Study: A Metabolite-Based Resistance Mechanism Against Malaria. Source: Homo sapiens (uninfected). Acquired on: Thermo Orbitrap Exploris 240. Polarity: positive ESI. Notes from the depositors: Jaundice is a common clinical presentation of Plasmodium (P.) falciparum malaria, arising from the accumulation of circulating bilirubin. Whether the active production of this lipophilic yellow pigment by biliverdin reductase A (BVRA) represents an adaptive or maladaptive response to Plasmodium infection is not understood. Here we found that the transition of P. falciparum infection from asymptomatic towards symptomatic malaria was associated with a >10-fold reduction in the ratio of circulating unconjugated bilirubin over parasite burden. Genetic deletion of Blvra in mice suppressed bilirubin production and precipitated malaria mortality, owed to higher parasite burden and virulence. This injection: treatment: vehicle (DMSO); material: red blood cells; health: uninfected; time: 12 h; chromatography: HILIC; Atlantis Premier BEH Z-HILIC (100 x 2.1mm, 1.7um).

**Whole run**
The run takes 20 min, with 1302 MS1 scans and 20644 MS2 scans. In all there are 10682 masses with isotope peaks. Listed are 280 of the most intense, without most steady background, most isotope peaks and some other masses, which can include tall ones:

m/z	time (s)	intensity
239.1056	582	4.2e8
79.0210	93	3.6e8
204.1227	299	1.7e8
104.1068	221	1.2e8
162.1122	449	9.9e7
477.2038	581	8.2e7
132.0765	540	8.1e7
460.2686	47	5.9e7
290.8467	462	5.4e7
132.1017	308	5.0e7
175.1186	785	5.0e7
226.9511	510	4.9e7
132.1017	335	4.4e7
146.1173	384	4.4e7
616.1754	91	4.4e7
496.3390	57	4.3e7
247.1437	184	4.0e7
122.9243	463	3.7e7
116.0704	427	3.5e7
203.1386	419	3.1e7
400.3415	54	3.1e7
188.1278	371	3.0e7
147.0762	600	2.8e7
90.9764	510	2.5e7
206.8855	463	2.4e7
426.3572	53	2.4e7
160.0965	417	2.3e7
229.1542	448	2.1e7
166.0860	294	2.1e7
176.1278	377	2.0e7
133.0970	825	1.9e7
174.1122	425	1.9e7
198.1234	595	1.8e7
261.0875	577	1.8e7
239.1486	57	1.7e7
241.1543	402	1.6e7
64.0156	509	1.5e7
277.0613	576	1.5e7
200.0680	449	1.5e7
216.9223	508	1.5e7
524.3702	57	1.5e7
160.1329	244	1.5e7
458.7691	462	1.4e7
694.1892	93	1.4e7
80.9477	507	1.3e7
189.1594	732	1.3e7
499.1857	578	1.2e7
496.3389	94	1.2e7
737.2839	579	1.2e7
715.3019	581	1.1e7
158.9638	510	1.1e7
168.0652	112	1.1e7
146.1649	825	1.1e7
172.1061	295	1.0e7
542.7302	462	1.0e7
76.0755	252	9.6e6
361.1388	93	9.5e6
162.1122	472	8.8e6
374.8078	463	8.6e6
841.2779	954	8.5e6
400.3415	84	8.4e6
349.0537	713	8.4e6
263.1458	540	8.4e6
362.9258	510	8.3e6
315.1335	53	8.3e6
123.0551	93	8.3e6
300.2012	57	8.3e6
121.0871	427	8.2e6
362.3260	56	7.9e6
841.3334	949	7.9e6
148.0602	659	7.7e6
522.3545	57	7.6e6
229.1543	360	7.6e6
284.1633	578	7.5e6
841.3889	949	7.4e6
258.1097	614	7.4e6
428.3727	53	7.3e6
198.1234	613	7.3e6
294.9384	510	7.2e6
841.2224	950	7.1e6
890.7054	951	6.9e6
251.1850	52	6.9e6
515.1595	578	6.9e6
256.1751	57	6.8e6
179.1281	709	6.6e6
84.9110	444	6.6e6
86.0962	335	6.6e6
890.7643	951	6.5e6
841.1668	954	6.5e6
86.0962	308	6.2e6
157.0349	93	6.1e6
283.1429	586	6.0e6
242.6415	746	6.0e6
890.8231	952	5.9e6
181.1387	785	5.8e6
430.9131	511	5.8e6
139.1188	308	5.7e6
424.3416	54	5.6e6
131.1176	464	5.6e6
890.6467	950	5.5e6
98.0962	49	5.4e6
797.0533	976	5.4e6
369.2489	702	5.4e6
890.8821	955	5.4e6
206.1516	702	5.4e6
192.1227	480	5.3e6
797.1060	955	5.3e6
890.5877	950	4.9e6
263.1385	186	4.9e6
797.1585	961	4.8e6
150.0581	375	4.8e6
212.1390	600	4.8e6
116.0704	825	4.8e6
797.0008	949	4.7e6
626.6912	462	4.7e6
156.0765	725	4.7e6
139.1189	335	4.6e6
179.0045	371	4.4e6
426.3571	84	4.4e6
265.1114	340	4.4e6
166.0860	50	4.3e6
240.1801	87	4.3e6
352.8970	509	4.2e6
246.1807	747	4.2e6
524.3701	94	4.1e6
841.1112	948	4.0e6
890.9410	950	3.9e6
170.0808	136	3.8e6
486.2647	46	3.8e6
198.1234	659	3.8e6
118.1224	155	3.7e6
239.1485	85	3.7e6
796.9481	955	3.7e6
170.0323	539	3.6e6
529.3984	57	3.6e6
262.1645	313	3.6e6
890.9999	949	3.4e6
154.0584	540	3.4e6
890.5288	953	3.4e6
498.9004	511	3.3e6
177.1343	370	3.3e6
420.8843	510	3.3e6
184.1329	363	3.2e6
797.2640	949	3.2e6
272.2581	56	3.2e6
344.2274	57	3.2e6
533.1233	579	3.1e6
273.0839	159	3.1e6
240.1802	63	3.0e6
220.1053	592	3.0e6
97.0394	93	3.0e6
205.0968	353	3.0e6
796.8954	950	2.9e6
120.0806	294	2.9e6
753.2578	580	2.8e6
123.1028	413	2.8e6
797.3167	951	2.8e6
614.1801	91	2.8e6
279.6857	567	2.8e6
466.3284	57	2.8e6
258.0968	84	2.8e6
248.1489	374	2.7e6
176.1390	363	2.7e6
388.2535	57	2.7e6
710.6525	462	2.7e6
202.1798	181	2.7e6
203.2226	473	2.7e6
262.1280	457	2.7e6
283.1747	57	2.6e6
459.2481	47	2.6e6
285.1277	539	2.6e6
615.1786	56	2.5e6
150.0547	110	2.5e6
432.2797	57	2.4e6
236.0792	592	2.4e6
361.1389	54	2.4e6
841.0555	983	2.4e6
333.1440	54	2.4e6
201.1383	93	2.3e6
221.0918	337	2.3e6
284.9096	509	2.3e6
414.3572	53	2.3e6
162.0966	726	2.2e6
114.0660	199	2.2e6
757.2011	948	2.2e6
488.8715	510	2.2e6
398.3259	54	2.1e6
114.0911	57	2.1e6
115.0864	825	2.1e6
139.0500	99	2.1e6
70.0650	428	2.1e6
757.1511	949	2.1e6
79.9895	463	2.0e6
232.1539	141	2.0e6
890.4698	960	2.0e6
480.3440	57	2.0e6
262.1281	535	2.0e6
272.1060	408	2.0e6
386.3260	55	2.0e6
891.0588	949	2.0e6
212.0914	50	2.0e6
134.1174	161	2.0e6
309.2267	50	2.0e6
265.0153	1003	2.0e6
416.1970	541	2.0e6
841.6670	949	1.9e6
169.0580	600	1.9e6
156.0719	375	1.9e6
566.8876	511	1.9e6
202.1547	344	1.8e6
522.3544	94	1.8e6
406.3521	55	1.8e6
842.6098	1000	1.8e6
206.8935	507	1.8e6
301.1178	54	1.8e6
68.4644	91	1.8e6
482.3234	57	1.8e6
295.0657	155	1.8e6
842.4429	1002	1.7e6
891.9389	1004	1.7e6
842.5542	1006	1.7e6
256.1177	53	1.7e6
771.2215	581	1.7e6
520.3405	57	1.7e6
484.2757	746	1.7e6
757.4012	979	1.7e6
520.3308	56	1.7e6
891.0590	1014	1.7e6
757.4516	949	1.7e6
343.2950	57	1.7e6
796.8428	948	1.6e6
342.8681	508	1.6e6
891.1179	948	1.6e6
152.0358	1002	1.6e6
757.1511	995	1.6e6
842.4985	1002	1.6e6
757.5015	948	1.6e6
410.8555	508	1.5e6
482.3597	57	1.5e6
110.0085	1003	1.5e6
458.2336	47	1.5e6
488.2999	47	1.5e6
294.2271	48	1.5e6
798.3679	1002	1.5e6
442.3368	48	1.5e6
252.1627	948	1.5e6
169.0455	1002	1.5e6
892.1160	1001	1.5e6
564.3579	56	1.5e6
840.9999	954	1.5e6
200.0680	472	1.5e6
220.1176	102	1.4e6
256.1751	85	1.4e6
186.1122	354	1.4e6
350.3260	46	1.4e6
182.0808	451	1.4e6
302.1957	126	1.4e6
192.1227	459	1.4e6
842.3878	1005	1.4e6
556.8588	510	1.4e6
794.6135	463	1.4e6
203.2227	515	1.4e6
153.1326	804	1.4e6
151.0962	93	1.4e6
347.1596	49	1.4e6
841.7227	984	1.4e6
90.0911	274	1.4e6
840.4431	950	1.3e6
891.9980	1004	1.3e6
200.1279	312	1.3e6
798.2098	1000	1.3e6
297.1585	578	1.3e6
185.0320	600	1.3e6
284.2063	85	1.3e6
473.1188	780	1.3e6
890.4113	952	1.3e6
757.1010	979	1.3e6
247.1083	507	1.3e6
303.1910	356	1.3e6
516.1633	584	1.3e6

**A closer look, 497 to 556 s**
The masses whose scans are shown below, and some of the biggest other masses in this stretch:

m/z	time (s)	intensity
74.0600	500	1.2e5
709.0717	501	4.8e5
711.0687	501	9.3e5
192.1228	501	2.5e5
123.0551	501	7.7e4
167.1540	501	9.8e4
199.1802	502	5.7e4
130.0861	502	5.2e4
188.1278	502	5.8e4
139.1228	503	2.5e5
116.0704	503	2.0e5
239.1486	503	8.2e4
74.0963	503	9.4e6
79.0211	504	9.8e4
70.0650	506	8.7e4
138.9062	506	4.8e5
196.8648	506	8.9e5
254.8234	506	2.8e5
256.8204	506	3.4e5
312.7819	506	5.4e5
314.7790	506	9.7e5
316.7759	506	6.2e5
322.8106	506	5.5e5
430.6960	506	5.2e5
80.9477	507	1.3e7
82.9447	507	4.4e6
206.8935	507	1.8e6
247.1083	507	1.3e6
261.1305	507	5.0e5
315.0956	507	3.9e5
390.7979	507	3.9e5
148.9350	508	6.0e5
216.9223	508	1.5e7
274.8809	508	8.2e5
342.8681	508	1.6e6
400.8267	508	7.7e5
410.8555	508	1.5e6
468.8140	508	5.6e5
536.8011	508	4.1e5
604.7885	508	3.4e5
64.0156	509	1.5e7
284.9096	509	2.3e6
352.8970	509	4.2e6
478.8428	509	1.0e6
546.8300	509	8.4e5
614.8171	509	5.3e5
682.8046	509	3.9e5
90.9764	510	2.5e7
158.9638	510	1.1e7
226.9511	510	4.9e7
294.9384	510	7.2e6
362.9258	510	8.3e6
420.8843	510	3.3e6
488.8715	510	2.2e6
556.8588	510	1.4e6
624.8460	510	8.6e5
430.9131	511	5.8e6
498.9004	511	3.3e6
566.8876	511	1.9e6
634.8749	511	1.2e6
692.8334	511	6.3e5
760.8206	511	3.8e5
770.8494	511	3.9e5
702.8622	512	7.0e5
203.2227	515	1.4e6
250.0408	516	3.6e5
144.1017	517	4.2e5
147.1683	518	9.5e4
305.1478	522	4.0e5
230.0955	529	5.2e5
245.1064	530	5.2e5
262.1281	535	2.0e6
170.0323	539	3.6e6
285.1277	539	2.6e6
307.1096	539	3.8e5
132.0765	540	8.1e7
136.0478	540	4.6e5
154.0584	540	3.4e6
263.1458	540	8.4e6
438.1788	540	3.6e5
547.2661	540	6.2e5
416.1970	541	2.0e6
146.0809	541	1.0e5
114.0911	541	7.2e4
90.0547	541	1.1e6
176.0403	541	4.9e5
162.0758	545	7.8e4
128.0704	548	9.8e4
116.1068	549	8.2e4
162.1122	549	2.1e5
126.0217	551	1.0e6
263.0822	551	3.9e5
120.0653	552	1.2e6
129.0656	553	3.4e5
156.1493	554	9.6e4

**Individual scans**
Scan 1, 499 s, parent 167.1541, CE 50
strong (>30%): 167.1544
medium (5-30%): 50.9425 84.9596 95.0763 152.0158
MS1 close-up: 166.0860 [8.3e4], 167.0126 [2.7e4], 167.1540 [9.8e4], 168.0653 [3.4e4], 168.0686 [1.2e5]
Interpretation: Best ion formula, uncertain: C10H19N2+.

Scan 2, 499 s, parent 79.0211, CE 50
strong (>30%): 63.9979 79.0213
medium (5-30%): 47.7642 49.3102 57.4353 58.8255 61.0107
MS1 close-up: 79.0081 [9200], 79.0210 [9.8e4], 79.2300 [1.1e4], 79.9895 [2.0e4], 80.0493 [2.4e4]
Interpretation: Best structure, with high confidence: Dimethyl sulfoxide, C[S+](C)[O-] (C2H6OS, [M+H]+). Confidence 0.90.
Annotated peaks:
m/z 61.0107 C2H5S+ (H2O lost)
m/z 79.0213 precursor
Possible structures for C2H6OS [M+H]+ (probability):
Dimethyl sulfoxide, C[S+](C)[O-]: 0.90
none of these: 0.10

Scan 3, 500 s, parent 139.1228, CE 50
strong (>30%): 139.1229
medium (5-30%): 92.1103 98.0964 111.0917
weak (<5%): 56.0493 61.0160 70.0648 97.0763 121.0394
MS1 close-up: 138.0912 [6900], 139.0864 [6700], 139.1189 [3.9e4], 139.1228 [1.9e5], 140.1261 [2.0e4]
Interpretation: Ion formula C8H15N2+; adduct and structure open. Confidence 0.99.
Annotated peaks:
m/z 56.0493 C3H6N+ (C5H9N lost)
m/z 70.0648 C4H8N+ (C4H7N lost)
m/z 97.0763 C5H9N2+ (C3H6 lost)
m/z 98.0964 C6H12N+ (C2H3N lost)
m/z 111.0917 C6H11N2+ (C2H4 lost)
m/z 139.1229 precursor

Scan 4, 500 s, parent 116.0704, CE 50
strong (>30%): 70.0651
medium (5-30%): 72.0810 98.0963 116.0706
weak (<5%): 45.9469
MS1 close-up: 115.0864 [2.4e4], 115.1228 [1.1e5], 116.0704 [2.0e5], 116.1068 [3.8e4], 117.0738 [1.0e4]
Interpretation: C5H10NO2+; most likely C5H9NO2 as [M+H]+. No structure assigned. Confidence 0.76. Class: Carboxylic acids and derivatives.
Annotated peaks:
m/z 70.0651 C4H8N+ (CH2O2 lost)
m/z 72.0810 C4H10N+ (CO2 lost)
m/z 116.0706 precursor
Possible structures for C5H9NO2 [M+H]+ (probability):
Proline, O=C(O)C1CCCN1: 0.37
Allylglycine, C=CCC(N)C(=O)O: 0.04
none of these: 0.59

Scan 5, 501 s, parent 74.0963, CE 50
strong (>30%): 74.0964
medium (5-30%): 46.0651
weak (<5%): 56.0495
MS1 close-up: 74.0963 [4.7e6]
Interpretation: Ion formula C4H12N+; adduct and structure open. Confidence 1.00. Class: Organonitrogen compounds.
Annotated peaks:
m/z 46.0651 C2H8N+ (C2H4 lost)
m/z 74.0964 precursor

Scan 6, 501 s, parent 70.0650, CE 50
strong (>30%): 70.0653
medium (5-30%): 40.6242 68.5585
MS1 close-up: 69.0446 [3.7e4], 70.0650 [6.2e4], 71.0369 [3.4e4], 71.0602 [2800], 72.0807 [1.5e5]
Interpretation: Ion formula C4H8N+; adduct and structure open. May be an in-source fragment.

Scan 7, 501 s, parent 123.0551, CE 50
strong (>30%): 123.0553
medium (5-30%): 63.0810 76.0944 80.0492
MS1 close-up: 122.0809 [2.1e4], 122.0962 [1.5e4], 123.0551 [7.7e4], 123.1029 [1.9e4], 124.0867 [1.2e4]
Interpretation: Best ion formula, uncertain: C6H7N2O+.

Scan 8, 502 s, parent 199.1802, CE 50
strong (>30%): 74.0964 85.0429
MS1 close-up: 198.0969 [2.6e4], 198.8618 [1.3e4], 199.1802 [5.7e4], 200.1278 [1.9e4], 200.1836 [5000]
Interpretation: C11H23N2O+; most likely C11H22N2O as [M+H]+. No structure assigned. Confidence 0.89. Class: Organic carbonic acids and derivatives. This scan alone may not settle the call.
Annotated peaks:
m/z 74.0964 C4H12N+
Possible structures for C11H22N2O [M+H]+ (probability):
3-cyclohexyl-1,1-diethylurea, CCN(CC)C(=O)NC1CCCCC1: 0.18
none of these: 0.82

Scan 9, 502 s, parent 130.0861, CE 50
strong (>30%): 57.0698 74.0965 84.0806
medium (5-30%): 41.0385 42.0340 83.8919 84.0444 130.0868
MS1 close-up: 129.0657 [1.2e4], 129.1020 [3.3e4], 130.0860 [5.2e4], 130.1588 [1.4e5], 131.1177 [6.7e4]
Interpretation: C6H12NO2+; most likely C6H11NO2 as [M+H]+. No structure assigned. Confidence 0.89. The spectrum may be mixed.
Annotated peaks:
m/z 41.0385 C3H5+ (C3H7NO2 lost)
m/z 42.0340 C2H4N+ (C4H8O2 lost)
m/z 57.0698 C4H9+ (C2H3NO2 lost)
m/z 74.0965 C4H12N+ (C2O2 lost)
m/z 84.0444 C4H6NO+ (C2H6O lost)
m/z 84.0806 C5H10N+ (CH2O2 lost)
m/z 130.0868 precursor
Possible structures for C6H11NO2 [M+H]+ (probability):
Pipecolic acid, O=C(O)C1CCCCN1: 0.35
N-(2-methylpropyl)-2-oxoacetamide, CC(C)CNC(=O)C=O: 0.04
none of these: 0.61

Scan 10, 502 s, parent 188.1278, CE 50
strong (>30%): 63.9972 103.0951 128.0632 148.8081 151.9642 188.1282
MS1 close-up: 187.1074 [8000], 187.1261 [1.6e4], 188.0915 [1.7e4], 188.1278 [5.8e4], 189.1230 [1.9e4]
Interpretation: Best ion formula, uncertain: C9H18NO3+. This scan alone may not settle the call. Much of the strong signal is not assigned to this ion.

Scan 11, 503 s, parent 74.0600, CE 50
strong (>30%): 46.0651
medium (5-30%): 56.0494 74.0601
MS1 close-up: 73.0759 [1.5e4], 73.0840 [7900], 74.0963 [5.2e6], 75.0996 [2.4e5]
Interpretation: [M+H]+ of C3H7NO; best candidate, uncertain: Dimethylformamide, CN(C)C=O. Confidence 0.53. The spectrum may be mixed.
Annotated peaks:
m/z 46.0651 C2H8N+ (CO lost)
m/z 56.0494 C3H6N+ (H2O lost)
m/z 74.0601 precursor
Possible structures for C3H7NO [M+H]+ (probability):
Dimethylformamide, CN(C)C=O: 0.53
N-Methylacetamide, CNC(C)=O: 0.13
Aminoacetone, CC(=O)CN: 0.04
Propanamide, CCC(N)=O: 0.03
none of these: 0.27

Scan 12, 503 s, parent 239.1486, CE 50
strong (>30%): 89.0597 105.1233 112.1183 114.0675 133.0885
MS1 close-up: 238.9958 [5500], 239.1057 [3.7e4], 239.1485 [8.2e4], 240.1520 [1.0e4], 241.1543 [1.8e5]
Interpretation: [M+H]+ of C10H22O6; best candidate, uncertain: pentaethylene glycol, OCCOCCOCCOCCOCCO. Much of the strong signal is not assigned to this ion.

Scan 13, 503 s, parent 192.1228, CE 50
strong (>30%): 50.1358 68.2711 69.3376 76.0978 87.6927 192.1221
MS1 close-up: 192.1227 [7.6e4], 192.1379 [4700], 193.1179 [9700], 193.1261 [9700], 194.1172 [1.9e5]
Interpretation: Ion formula C8H18NO4+; adduct and structure open. This scan alone may not settle the call. Much of the strong signal is not assigned to this ion.

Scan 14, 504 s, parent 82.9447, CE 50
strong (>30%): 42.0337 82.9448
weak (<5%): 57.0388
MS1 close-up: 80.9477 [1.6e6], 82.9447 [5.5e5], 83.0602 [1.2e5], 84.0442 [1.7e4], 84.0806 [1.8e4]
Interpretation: Best ion formula, uncertain: CHCl2+. May be an in-source fragment. Much of the strong signal is not assigned to this ion.

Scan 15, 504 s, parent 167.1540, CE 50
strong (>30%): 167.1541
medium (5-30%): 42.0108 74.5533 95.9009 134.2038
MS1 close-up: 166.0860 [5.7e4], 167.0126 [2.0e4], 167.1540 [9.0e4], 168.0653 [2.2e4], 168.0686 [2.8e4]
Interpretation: Best ion formula, uncertain: C10H19N2+. This ion alone may not settle the call.

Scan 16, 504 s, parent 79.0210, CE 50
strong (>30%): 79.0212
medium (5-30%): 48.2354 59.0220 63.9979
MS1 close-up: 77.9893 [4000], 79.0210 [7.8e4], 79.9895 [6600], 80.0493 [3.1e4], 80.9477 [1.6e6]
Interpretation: Ion formula C2H7OS+; adduct and structure open. This scan alone may not settle the call.

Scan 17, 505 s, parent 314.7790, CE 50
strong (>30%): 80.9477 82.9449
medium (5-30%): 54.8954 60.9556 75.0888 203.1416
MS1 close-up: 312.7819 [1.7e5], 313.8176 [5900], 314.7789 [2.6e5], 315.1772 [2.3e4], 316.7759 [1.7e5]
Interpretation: Reads as inorganic or metal-containing ion. Confidence 0.65.

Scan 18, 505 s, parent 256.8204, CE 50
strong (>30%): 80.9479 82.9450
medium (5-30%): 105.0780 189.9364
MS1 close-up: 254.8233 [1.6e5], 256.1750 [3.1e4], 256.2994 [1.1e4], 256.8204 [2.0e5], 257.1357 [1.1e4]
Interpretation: Reads as inorganic or metal-containing ion. Confidence 0.65.

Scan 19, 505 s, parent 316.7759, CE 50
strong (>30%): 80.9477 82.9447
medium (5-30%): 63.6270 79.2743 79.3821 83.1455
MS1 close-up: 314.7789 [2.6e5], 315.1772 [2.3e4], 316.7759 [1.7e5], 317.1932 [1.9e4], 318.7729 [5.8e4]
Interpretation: Reads as inorganic or metal-containing ion. Confidence 0.80.

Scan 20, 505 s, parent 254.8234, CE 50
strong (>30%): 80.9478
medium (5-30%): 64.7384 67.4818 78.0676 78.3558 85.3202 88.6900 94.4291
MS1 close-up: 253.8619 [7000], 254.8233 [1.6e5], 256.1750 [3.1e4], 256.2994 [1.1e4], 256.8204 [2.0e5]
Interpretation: Probably not a sample metabolite as such: salt cluster ion, Cl4Na5+. This scan alone may not settle the call. Confidence 0.95.

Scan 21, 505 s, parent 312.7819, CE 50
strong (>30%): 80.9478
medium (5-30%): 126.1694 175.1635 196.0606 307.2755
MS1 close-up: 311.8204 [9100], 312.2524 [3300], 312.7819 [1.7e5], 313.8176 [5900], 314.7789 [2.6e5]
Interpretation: Reads as inorganic or metal-containing ion. This scan alone may not settle the call. Confidence 0.78.

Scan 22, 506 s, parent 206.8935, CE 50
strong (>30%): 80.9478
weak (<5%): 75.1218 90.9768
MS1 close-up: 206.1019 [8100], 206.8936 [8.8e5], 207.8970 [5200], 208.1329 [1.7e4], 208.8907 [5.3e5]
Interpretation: Probably not a sample metabolite as such: salt cluster ion, CHO2Cl2Na4+. Confidence 0.97.

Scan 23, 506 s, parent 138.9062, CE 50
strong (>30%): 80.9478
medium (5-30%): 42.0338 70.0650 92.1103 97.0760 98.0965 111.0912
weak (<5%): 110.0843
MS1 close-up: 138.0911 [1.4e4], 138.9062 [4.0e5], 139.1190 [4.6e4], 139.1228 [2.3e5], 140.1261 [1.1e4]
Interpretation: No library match. Formula: undetermined.

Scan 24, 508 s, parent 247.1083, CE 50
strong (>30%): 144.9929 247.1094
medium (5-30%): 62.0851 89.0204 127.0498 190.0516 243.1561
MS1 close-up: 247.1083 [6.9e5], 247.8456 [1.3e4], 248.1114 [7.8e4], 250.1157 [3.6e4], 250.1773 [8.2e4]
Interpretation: Ion formula C8H20N2NaO3S+; adduct and structure open. Confidence 0.98. Class: Organic sulfonic acids and derivatives. This ion alone may not settle the call.
Annotated peaks:
m/z 144.9929 C3H6NaO3S+
m/z 190.0516 C5H13NNaO3S+ (C3H7N lost)
m/z 247.1094 precursor

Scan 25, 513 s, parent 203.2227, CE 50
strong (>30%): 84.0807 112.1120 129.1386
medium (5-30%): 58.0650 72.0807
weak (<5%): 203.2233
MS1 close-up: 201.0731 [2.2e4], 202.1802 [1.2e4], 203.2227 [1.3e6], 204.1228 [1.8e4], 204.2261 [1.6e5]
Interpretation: [M+H]+, C10H26N4, NCCCNCCCCNCCCN, Spermine [level 2]. Compound class: Organic nitrogen compounds / Organonitrogen compounds.
Annotated peaks:
m/z 58.0650 C3H8N+
m/z 72.0807 C4H10N+
m/z 84.0807 C5H10N+
m/z 129.1386 C7H17N2+ from *CCCCNCCCN
m/z 203.2233 precursor

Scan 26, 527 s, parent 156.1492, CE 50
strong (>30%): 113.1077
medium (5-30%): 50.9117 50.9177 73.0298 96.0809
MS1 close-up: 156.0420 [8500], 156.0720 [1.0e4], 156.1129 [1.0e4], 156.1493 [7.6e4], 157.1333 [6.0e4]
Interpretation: C8H18N3+; most likely C8H17N3 as [M+H]+. No structure assigned. Confidence 0.79.
Annotated peaks:
m/z 96.0809 C6H10N+ (C2H8N2 lost)
m/z 113.1077 C6H13N2+ (C2H5N lost)
Possible structures for C8H17N3 [M+H]+ (probability):
2-(2-propyl-4,5-dihydroimidazol-1-yl)ethanamine, CCCC1=NCCN1CCN: 0.08
N'-[2-(ethylideneamino)-2-methylpropyl]ethanimidamide, CC=NC(C)(C)CN=C(C)N: 0.03
none of these: 0.89

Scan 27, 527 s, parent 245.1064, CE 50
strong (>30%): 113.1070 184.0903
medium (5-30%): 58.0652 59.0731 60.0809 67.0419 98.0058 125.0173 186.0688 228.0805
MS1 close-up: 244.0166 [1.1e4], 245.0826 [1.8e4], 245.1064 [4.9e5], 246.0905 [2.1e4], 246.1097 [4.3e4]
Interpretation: Ion formula C9H17N4O2S+; adduct and structure open. Confidence 0.95.
Annotated peaks:
m/z 58.0652 C3H8N+
m/z 60.0809 C3H10N+
m/z 98.0058 C4H4NS+
m/z 113.1070 C6H13N2+
m/z 125.0173 C5H5N2S+
m/z 184.0903 C8H14N3S+ (CH3NO2 lost)
m/z 186.0688 C7H12N3OS+ (C2H5NO lost)
m/z 228.0805 C9H14N3O2S+ (NH3 lost)

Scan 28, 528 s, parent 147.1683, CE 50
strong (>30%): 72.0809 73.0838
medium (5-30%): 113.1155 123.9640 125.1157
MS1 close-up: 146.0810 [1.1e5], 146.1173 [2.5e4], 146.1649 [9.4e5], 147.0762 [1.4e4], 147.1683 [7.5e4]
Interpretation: Ion formula C7H20N3+; adduct and structure open. The selected precursor is its M+1 isotope peak.

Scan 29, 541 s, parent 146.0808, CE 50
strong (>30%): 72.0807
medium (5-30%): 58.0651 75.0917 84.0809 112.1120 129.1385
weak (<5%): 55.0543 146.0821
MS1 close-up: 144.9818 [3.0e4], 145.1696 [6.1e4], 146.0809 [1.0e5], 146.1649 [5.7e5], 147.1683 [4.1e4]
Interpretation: C6H12NO3+; most likely C6H11NO3 as [M+H]+. No structure assigned. Confidence 0.97. Class: Carboxylic acids and derivatives.
Annotated peaks:
m/z 58.0651 C3H8N+ (C3H4O3 lost)
m/z 72.0807 C4H10N+ (C2H2O3 lost)
m/z 84.0809 C5H10N+ (CH2O3 lost)
m/z 146.0821 precursor

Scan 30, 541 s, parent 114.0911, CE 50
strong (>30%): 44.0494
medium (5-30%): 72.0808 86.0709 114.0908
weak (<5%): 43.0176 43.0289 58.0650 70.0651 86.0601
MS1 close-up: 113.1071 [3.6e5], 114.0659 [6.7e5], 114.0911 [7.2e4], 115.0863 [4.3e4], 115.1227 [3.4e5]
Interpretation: Ion formula C6H12NO+; adduct and structure open. Confidence 0.97.
Annotated peaks:
m/z 44.0494 C2H6N+ (C4H6O lost)
m/z 72.0808 C4H10N+ (C2H2O lost)
m/z 114.0908 precursor

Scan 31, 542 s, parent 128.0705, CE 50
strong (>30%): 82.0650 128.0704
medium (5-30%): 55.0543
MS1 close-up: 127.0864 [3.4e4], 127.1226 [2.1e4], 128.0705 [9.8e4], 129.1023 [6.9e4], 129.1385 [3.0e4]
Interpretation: Ion formula C6H10NO2+; adduct and structure open. Confidence 1.00.
Annotated peaks:
m/z 55.0543 C4H7+ (C2H3NO2 lost)
m/z 82.0650 C5H8N+ (CH2O2 lost)
m/z 128.0704 precursor
Possible structures (probability):
O=C(O)C1=NCCCC1 as [M+H]+: 0.31
Isoguvacine, O=C(O)C1=CCNCC1 as [M+H]+: 0.07
O=C(O)C1CCC(O)CN1 as [M+H-H2O]+: 0.04
4-Methylene-proline, C=C1CNC(C(=O)O)C1 as [M+H]+: 0.04
none of these: 0.54

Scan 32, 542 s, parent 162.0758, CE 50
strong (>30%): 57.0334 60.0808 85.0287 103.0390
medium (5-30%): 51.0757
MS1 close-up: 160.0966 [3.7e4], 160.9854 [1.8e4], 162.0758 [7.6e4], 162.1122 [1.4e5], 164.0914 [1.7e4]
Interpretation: Ion formula C6H12NO4+; adduct and structure open. Confidence 0.99.
Annotated peaks:
m/z 57.0334 C3H5O+
m/z 60.0808 C3H10N+
m/z 85.0287 C4H5O2+ (C2H7NO2 lost)
m/z 103.0390 C4H7O3+ (C2H5NO lost)

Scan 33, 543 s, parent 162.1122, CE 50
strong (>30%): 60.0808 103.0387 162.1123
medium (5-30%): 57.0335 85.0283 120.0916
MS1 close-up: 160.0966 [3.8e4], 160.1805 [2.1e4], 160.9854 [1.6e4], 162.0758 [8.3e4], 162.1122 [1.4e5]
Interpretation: Ion formula C7H16NO3+; adduct and structure open. Confidence 1.00.
Annotated peaks:
m/z 57.0335 C3H5O+
m/z 60.0808 C3H10N+
m/z 85.0283 C4H5O2+
m/z 103.0387 C4H7O3+ (C3H9N lost)
m/z 162.1123 precursor

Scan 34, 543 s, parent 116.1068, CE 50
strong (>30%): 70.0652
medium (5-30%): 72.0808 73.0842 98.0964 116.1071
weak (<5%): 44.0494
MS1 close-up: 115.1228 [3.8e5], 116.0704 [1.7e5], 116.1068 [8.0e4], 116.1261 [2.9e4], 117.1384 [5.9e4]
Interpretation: Ion formula C6H14NO+; adduct and structure open. Confidence 1.00.
Annotated peaks:
m/z 44.0494 C2H6N+ (C4H8O lost)
m/z 70.0652 C4H8N+ (C2H6O lost)
m/z 72.0808 C4H10N+ (C2H4O lost)
m/z 98.0964 C6H12N+ (H2O lost)
m/z 116.1071 precursor

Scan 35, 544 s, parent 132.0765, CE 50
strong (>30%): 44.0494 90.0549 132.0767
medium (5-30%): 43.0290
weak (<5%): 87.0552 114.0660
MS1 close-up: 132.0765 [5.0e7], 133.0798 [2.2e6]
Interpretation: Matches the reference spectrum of Creatine. Formula C4H9N3O2, ion [M+H]+, structure C(=O)(O)CN(C)C(=N)N. Class: Organic acids and derivatives > Carboxylic acids and derivatives.
Annotated peaks:
m/z 44.0494 C2H6N+ (C2H4N2O2 lost)
m/z 87.0552 C3H7N2O+ (CH3NO lost)
m/z 90.0549 C3H8NO2+ (CH2N2 lost)
m/z 114.0660 C4H8N3O+ (H2O lost)
m/z 132.0767 precursor

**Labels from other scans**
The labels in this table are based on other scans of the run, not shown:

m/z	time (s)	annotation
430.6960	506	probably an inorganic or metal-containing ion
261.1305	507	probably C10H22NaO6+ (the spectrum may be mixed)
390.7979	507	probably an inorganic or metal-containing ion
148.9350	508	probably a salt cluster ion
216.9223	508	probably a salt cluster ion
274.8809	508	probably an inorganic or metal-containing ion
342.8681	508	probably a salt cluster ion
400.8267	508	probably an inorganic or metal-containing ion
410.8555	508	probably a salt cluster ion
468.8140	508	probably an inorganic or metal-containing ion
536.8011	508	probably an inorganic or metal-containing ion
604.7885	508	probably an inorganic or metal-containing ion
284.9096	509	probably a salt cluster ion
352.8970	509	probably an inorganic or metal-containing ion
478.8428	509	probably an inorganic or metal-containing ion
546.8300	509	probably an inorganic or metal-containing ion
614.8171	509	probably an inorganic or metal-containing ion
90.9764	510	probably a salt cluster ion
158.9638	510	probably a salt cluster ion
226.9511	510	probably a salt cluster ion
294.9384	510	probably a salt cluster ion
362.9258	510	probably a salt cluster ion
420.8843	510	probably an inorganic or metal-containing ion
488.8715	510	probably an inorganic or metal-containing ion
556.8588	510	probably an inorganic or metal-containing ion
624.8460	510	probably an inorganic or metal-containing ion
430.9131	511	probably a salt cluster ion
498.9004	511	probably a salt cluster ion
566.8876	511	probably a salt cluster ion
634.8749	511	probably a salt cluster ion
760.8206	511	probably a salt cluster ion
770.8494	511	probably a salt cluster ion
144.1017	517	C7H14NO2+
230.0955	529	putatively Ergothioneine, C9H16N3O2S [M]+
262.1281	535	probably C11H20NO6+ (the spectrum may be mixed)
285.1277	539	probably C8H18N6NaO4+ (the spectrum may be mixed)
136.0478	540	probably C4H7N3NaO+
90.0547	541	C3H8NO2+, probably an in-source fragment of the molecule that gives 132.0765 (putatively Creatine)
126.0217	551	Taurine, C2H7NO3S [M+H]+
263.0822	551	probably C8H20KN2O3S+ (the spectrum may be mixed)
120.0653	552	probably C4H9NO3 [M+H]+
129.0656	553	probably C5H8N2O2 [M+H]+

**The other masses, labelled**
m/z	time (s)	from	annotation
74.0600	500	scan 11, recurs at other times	tentatively Dimethylformamide, C3H7NO [M+H]+ (the spectrum may be mixed), usually a lab contaminant (perhaps background, or a peak's tail)
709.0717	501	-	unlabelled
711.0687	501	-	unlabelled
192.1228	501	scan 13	probably C8H18NO4+ (the spectrum may be mixed)
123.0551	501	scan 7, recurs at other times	tentatively C6H7N2O+ (perhaps background, or a peak's tail)
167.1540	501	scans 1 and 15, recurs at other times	tentatively C10H19N2+ (perhaps background, or a peak's tail)
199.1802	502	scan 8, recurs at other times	probably C11H22N2O [M+H]+ (perhaps background, or a peak's tail)
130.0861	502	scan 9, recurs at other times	probably C6H11NO2 [M+H]+ (the spectrum may be mixed) (perhaps background, or a peak's tail)
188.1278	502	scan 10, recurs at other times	tentatively C9H18NO3+ (the spectrum may be mixed) (perhaps background, or a peak's tail)
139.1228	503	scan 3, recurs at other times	C8H15N2+ (perhaps background, or a peak's tail)
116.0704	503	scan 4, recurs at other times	probably C5H9NO2 [M+H]+ (perhaps background, or a peak's tail)
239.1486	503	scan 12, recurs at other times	tentatively pentaethylene glycol, C10H22O6 [M+H]+ (the spectrum may be mixed), usually a lab contaminant (perhaps background, or a peak's tail)
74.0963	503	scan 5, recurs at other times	C4H12N+ (perhaps background, or a peak's tail)
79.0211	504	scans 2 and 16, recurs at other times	Dimethyl sulfoxide, C2H6OS [M+H]+, usually a lab contaminant (perhaps background, or a peak's tail)
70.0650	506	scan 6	probably C4H8N+
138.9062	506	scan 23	unlabelled
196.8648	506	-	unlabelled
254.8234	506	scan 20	probably a salt cluster ion
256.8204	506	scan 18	probably an inorganic or metal-containing ion
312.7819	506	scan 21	probably an inorganic or metal-containing ion
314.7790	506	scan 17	probably an inorganic or metal-containing ion
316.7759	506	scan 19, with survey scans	probably an isotope peak of 314.7790
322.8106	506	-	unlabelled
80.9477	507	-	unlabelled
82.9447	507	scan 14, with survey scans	probably an isotope peak of 80.9477, and not the ion that its scan alone suggests
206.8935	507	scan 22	probably a salt cluster ion
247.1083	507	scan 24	probably C8H20N2NaO3S+
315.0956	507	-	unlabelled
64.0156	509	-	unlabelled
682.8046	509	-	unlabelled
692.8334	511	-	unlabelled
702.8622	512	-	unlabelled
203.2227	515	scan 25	putatively Spermine, C10H26N4 [M+H]+
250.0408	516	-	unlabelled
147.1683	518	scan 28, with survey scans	probably an isotope peak of 146.1649
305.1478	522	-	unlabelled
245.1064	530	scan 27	C9H17N4O2S+
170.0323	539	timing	probably [M+K]+ of the molecule that gives 132.0765 (putatively Creatine)
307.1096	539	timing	probably [M+2Na-H]+ of the molecule that gives 285.1277 (C8H18N6O4)
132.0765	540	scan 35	putatively Creatine, C4H9N3O2 [M+H]+
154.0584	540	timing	probably [M+Na]+ of the molecule that gives 132.0765 (putatively Creatine)
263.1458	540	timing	probably [2M+H]+ of the molecule that gives 132.0765 (putatively Creatine)
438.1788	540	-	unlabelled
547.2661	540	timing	probably [2M+Na]+ of the molecule that gives 285.1277 (C8H18N6O4)
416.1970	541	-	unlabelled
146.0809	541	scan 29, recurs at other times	probably C6H11NO3 [M+H]+ (perhaps background, or a peak's tail)
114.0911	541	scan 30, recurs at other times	C6H12NO+ (perhaps background, or a peak's tail)
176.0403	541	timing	probably [M+2Na-H]+ of the molecule that gives 132.0765 (putatively Creatine)
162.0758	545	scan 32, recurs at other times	C6H12NO4+ (perhaps background, or a peak's tail)
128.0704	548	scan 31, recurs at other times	C6H10NO2+ (perhaps background, or a peak's tail)
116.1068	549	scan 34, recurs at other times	C6H14NO+ (perhaps background, or a peak's tail)
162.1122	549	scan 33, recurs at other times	C7H16NO3+ (perhaps background, or a peak's tail)
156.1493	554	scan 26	probably C8H17N3 [M+H]+

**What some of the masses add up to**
- At 539 s, 3 masses probably come from one molecule, C8H18N6O4: 285.1277 [M+Na]+, 307.1096 [M+2Na-H]+ and 547.2661 [2M+Na]+.
- At 540 s, 6 masses probably come from one molecule, putatively Creatine (C4H9N3O2): 132.0765 [M+H]+, 154.0584 [M+Na]+, 170.0323 [M+K]+, 176.0403 [M+2Na-H]+, 263.1458 [2M+H]+ and 90.0547 fragment.